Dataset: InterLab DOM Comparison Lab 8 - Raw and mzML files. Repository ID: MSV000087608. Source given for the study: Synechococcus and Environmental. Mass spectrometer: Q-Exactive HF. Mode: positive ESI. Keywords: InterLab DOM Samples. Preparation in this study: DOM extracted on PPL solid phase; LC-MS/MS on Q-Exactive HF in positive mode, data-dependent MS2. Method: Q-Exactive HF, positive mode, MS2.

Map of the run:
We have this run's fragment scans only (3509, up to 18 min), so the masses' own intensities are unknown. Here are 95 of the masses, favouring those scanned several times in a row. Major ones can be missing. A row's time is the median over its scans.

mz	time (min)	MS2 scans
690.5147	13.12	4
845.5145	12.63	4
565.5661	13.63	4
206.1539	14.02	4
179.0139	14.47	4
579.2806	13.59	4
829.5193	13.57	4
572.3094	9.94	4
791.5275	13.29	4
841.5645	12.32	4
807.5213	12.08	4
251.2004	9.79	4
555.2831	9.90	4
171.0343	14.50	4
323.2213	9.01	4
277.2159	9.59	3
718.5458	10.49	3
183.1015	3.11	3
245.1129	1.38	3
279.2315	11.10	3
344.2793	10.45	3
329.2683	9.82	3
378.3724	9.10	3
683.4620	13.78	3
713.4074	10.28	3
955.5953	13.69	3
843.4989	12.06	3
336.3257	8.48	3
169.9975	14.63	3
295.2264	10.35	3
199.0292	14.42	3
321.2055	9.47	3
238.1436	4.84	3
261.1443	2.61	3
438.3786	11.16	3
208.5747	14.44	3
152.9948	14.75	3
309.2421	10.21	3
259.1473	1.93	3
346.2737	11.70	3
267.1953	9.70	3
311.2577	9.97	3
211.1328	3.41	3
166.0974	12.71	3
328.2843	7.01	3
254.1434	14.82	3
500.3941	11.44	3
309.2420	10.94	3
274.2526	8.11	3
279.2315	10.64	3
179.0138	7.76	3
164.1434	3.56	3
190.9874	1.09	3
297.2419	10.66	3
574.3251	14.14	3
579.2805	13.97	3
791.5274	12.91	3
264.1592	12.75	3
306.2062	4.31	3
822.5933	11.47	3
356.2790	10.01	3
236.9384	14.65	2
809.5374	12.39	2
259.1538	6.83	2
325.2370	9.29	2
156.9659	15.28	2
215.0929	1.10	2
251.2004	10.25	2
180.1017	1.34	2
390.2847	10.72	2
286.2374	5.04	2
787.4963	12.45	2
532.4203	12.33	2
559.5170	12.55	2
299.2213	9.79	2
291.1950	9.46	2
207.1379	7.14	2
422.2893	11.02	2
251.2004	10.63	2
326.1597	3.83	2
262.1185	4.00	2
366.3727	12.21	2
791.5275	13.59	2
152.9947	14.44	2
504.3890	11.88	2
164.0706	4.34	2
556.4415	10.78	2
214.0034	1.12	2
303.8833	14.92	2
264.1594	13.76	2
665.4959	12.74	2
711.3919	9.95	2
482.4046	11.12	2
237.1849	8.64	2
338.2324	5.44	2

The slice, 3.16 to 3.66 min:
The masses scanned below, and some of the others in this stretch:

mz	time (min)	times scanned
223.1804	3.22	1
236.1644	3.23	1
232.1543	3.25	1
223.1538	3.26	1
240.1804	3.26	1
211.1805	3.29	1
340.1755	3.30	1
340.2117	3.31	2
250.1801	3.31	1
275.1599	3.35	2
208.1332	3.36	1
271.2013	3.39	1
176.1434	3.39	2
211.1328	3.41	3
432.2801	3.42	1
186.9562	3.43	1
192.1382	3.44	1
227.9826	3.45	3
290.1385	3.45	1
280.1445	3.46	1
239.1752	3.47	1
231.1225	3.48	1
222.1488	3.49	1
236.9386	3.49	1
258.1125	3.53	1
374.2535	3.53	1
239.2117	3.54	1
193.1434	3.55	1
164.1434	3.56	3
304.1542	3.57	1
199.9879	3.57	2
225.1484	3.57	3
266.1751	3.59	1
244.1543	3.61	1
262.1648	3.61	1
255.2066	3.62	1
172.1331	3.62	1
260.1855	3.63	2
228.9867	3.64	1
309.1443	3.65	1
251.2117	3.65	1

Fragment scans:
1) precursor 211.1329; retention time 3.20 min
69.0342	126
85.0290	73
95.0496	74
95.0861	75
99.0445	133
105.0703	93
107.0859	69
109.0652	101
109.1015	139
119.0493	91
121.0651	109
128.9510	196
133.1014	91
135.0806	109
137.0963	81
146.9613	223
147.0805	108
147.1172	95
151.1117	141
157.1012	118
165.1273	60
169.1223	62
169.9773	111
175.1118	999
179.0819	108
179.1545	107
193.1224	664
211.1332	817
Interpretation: Fragments: 193.1224 C12H17O2+, 175.1118 C12H15O+, 151.1117 C10H15O+, 109.1015 C8H13+. The ion is C12H19O3+.

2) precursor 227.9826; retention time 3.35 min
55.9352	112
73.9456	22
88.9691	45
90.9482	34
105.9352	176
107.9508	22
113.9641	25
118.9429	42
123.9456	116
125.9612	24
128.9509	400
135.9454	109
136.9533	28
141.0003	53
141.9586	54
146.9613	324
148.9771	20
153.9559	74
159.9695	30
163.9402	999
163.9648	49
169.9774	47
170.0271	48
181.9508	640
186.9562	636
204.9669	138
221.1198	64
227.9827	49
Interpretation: Likely inorganic or metal-containing ion.

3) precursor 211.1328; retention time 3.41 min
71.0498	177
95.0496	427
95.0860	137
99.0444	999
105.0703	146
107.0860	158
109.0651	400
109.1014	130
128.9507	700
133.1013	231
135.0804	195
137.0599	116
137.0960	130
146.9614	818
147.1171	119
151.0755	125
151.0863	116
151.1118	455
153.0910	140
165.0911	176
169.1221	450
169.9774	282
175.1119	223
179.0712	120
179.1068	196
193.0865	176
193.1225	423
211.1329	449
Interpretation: Neutral losses: H2O to 193.1225, 2 H2O to 175.1119, C2H2O to 169.1221, C2H4O2 to 151.1118. C12H19O3+; most likely C12H18O3 as [M+H]+. No structure assigned.

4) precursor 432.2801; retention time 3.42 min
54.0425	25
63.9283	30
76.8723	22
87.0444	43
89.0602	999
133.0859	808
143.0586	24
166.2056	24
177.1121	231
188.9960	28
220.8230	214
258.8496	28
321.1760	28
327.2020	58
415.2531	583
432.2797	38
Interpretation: Likely Nonaethylene glycol, OCCOCCOCCOCCOCCOCCOCCOCCOCCO (C18H38O10, [M+NH4]+).
Candidates for C18H38O10 [M+NH4]+, with the chance of each: 0.86 Nonaethylene glycol, OCCOCCOCCOCCOCCOCCOCCOCCOCCO; 0.14 not listed

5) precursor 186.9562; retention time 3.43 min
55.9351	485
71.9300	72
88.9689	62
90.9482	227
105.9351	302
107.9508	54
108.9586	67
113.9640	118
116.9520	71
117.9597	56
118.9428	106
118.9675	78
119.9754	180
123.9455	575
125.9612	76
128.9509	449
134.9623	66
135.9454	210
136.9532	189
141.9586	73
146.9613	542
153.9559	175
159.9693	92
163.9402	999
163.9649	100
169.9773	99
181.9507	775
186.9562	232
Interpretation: Likely inorganic or metal-containing ion.

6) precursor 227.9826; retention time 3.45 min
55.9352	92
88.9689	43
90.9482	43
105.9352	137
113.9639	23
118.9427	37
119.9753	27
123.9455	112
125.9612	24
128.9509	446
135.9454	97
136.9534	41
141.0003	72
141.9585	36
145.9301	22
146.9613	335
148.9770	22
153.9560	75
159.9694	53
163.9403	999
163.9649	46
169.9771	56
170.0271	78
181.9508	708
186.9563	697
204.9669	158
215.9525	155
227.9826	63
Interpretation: Likely inorganic or metal-containing ion.

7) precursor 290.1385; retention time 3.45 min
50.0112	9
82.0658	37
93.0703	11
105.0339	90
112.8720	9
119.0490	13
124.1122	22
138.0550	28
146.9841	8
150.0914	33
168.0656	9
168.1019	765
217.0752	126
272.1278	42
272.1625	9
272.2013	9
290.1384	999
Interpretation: Benzoylecgonine, C16H19NO4, [M+H]+, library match (level 2). SMILES C(=O)(O)C1C(OC(=O)c2ccccc2)CC2CCC1N2C. Belongs to Benzenoids / Benzene and substituted derivatives.

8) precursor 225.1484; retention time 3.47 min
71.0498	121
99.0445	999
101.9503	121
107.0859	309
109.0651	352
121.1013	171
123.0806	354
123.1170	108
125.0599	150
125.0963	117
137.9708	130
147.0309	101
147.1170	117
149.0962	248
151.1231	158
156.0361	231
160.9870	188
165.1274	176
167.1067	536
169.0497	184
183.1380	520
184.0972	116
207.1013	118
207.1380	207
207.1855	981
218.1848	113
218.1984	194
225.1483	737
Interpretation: C13H21O3+; most likely C13H20O3 as [M+H]+. No structure assigned.

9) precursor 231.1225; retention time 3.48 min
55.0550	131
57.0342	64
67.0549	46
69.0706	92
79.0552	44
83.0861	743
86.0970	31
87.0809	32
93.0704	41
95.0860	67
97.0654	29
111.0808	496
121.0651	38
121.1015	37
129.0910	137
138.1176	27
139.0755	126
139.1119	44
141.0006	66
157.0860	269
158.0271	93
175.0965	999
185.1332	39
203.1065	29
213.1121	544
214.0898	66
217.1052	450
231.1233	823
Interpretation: Assigned ions: 213.1121 C11H17O4+, 175.0965 C8H15O4+, 111.0808 C7H11O+, 83.0861 C6H11+. The ion is C11H19O5+.
Candidates for C11H18O5 [M+H]+, with the chance of each: 0.24 8-(oxiran-2-ylmethoxy)-8-oxooctanoic acid, O=C(O)CCCCCCC(=O)OCC1CO1; 0.03 O=C1CCCCCCC(=O)OC(CO)CO1 (in silico); 0.73 not listed

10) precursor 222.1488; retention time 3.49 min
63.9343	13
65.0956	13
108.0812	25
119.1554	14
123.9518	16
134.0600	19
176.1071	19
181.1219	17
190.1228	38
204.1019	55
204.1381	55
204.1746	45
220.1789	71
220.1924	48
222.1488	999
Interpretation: Neutral losses: H2O to 204.1381, CH4O to 190.1228, C2H6O to 176.1071. Tentative composition C13H20NO2+.

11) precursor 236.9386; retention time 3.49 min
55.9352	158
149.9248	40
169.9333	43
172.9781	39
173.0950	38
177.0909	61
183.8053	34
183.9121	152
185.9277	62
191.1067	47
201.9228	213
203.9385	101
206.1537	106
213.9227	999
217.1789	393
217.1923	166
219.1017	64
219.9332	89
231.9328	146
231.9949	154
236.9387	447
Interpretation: Likely inorganic or metal-containing ion.

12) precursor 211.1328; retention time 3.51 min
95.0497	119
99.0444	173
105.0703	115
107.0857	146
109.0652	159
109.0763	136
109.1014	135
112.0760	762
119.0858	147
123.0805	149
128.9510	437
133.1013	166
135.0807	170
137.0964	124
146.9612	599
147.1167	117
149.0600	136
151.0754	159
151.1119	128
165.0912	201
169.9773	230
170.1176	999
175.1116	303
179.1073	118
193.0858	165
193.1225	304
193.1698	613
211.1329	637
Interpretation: Neutral losses: H2O to 193.1225, 2 H2O to 175.1116, C2H6O to 165.0912, C2H4O2 to 151.1119. C12H19O3+; most likely C12H18O3 as [M+H]+. No structure assigned.

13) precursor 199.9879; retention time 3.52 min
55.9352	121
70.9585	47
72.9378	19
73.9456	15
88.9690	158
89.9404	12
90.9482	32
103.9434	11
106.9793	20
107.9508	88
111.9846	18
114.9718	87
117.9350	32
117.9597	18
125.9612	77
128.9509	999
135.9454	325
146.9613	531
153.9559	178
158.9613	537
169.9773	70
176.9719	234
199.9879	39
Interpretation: Likely inorganic or metal-containing ion.

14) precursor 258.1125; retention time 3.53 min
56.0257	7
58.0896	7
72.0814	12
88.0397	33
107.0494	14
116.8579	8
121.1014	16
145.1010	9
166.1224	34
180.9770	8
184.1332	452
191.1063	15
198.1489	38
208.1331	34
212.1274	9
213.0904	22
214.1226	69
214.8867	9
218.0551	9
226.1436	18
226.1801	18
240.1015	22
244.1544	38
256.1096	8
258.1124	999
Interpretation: Neutral losses: CO2 to 214.1226. Tentative composition C15H16NO3+. This ion alone may not settle the call.

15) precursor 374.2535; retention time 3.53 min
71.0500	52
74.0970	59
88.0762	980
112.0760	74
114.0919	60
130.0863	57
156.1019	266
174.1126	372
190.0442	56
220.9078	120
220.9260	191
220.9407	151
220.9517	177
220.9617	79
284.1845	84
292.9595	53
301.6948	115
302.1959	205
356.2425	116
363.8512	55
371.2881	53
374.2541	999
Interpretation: Tentative composition C19H36NO6+.

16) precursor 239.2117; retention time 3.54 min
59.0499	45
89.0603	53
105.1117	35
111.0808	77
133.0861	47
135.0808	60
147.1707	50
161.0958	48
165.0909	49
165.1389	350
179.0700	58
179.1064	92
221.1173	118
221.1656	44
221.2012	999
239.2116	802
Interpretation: Neutral losses: H2O to 221.2012. Tentative composition C14H27N2O+. This spectrum alone may not be enough to confirm it.

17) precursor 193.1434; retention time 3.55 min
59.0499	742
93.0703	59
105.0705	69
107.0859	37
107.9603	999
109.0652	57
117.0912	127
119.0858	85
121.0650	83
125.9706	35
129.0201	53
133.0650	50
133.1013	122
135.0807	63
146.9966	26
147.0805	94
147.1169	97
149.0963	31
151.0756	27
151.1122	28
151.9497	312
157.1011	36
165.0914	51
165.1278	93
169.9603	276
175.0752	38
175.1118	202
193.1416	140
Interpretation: Tentative composition C9H21O4+. This spectrum alone may not be enough to confirm it.

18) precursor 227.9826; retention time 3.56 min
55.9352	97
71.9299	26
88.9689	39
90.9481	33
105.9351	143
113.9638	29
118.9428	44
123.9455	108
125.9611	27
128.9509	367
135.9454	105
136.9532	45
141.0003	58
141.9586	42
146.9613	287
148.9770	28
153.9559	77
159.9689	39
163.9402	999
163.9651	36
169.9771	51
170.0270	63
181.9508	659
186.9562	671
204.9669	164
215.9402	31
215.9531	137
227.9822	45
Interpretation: Likely inorganic or metal-containing ion.

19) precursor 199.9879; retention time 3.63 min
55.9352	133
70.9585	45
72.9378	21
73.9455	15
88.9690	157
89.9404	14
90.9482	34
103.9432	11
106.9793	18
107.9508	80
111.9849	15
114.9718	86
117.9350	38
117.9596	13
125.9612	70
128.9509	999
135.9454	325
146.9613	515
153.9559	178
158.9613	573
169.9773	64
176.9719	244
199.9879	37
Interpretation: Likely inorganic or metal-containing ion.

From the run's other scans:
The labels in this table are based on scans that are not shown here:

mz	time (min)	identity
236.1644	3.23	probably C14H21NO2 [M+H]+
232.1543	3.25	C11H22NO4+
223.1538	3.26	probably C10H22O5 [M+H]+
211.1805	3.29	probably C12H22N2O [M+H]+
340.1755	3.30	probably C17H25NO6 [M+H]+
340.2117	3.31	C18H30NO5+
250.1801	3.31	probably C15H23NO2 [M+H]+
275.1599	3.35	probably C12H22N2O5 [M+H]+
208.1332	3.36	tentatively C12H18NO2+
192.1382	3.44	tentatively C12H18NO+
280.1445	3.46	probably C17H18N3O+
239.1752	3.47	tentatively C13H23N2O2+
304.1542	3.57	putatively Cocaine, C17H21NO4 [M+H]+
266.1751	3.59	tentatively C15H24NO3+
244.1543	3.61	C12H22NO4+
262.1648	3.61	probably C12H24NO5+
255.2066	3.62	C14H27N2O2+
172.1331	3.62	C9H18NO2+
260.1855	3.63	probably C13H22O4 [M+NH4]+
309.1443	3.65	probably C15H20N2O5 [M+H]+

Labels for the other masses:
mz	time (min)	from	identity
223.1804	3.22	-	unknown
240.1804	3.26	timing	probably [M+NH4]+ of the molecule that gives 223.1538 (C10H22O5)
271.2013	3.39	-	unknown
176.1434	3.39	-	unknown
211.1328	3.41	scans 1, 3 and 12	probably C12H18O3 [M+H]+
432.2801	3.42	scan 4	likely Nonaethylene glycol, C18H38O10 [M+NH4]+, usually a lab contaminant
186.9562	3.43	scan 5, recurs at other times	probably an inorganic or metal-containing ion (perhaps background, or a peak's tail)
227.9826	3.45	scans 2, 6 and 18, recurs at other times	probably an inorganic or metal-containing ion (perhaps background, or a peak's tail)
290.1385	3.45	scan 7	putatively Benzoylecgonine, C16H19NO4 [M+H]+
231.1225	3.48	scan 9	C11H19O5+
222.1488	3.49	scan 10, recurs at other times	tentatively C13H20NO2+ (perhaps background, or a peak's tail)
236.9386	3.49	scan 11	probably an inorganic or metal-containing ion
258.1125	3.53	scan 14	tentatively C15H16NO3+
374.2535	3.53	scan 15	tentatively C19H36NO6+
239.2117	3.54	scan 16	tentatively C14H27N2O+
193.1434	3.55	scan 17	tentatively C9H21O4+
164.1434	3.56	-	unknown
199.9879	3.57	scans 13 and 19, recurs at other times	probably an inorganic or metal-containing ion (perhaps background, or a peak's tail)
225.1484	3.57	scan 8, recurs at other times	probably C13H20O3 [M+H]+ (perhaps background, or a peak's tail)
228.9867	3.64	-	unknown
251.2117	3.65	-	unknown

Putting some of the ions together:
- At 3.26 min, 2 masses probably come from one molecule, C10H22O5: 223.1538 [M+H]+ and 240.1804 [M+NH4]+.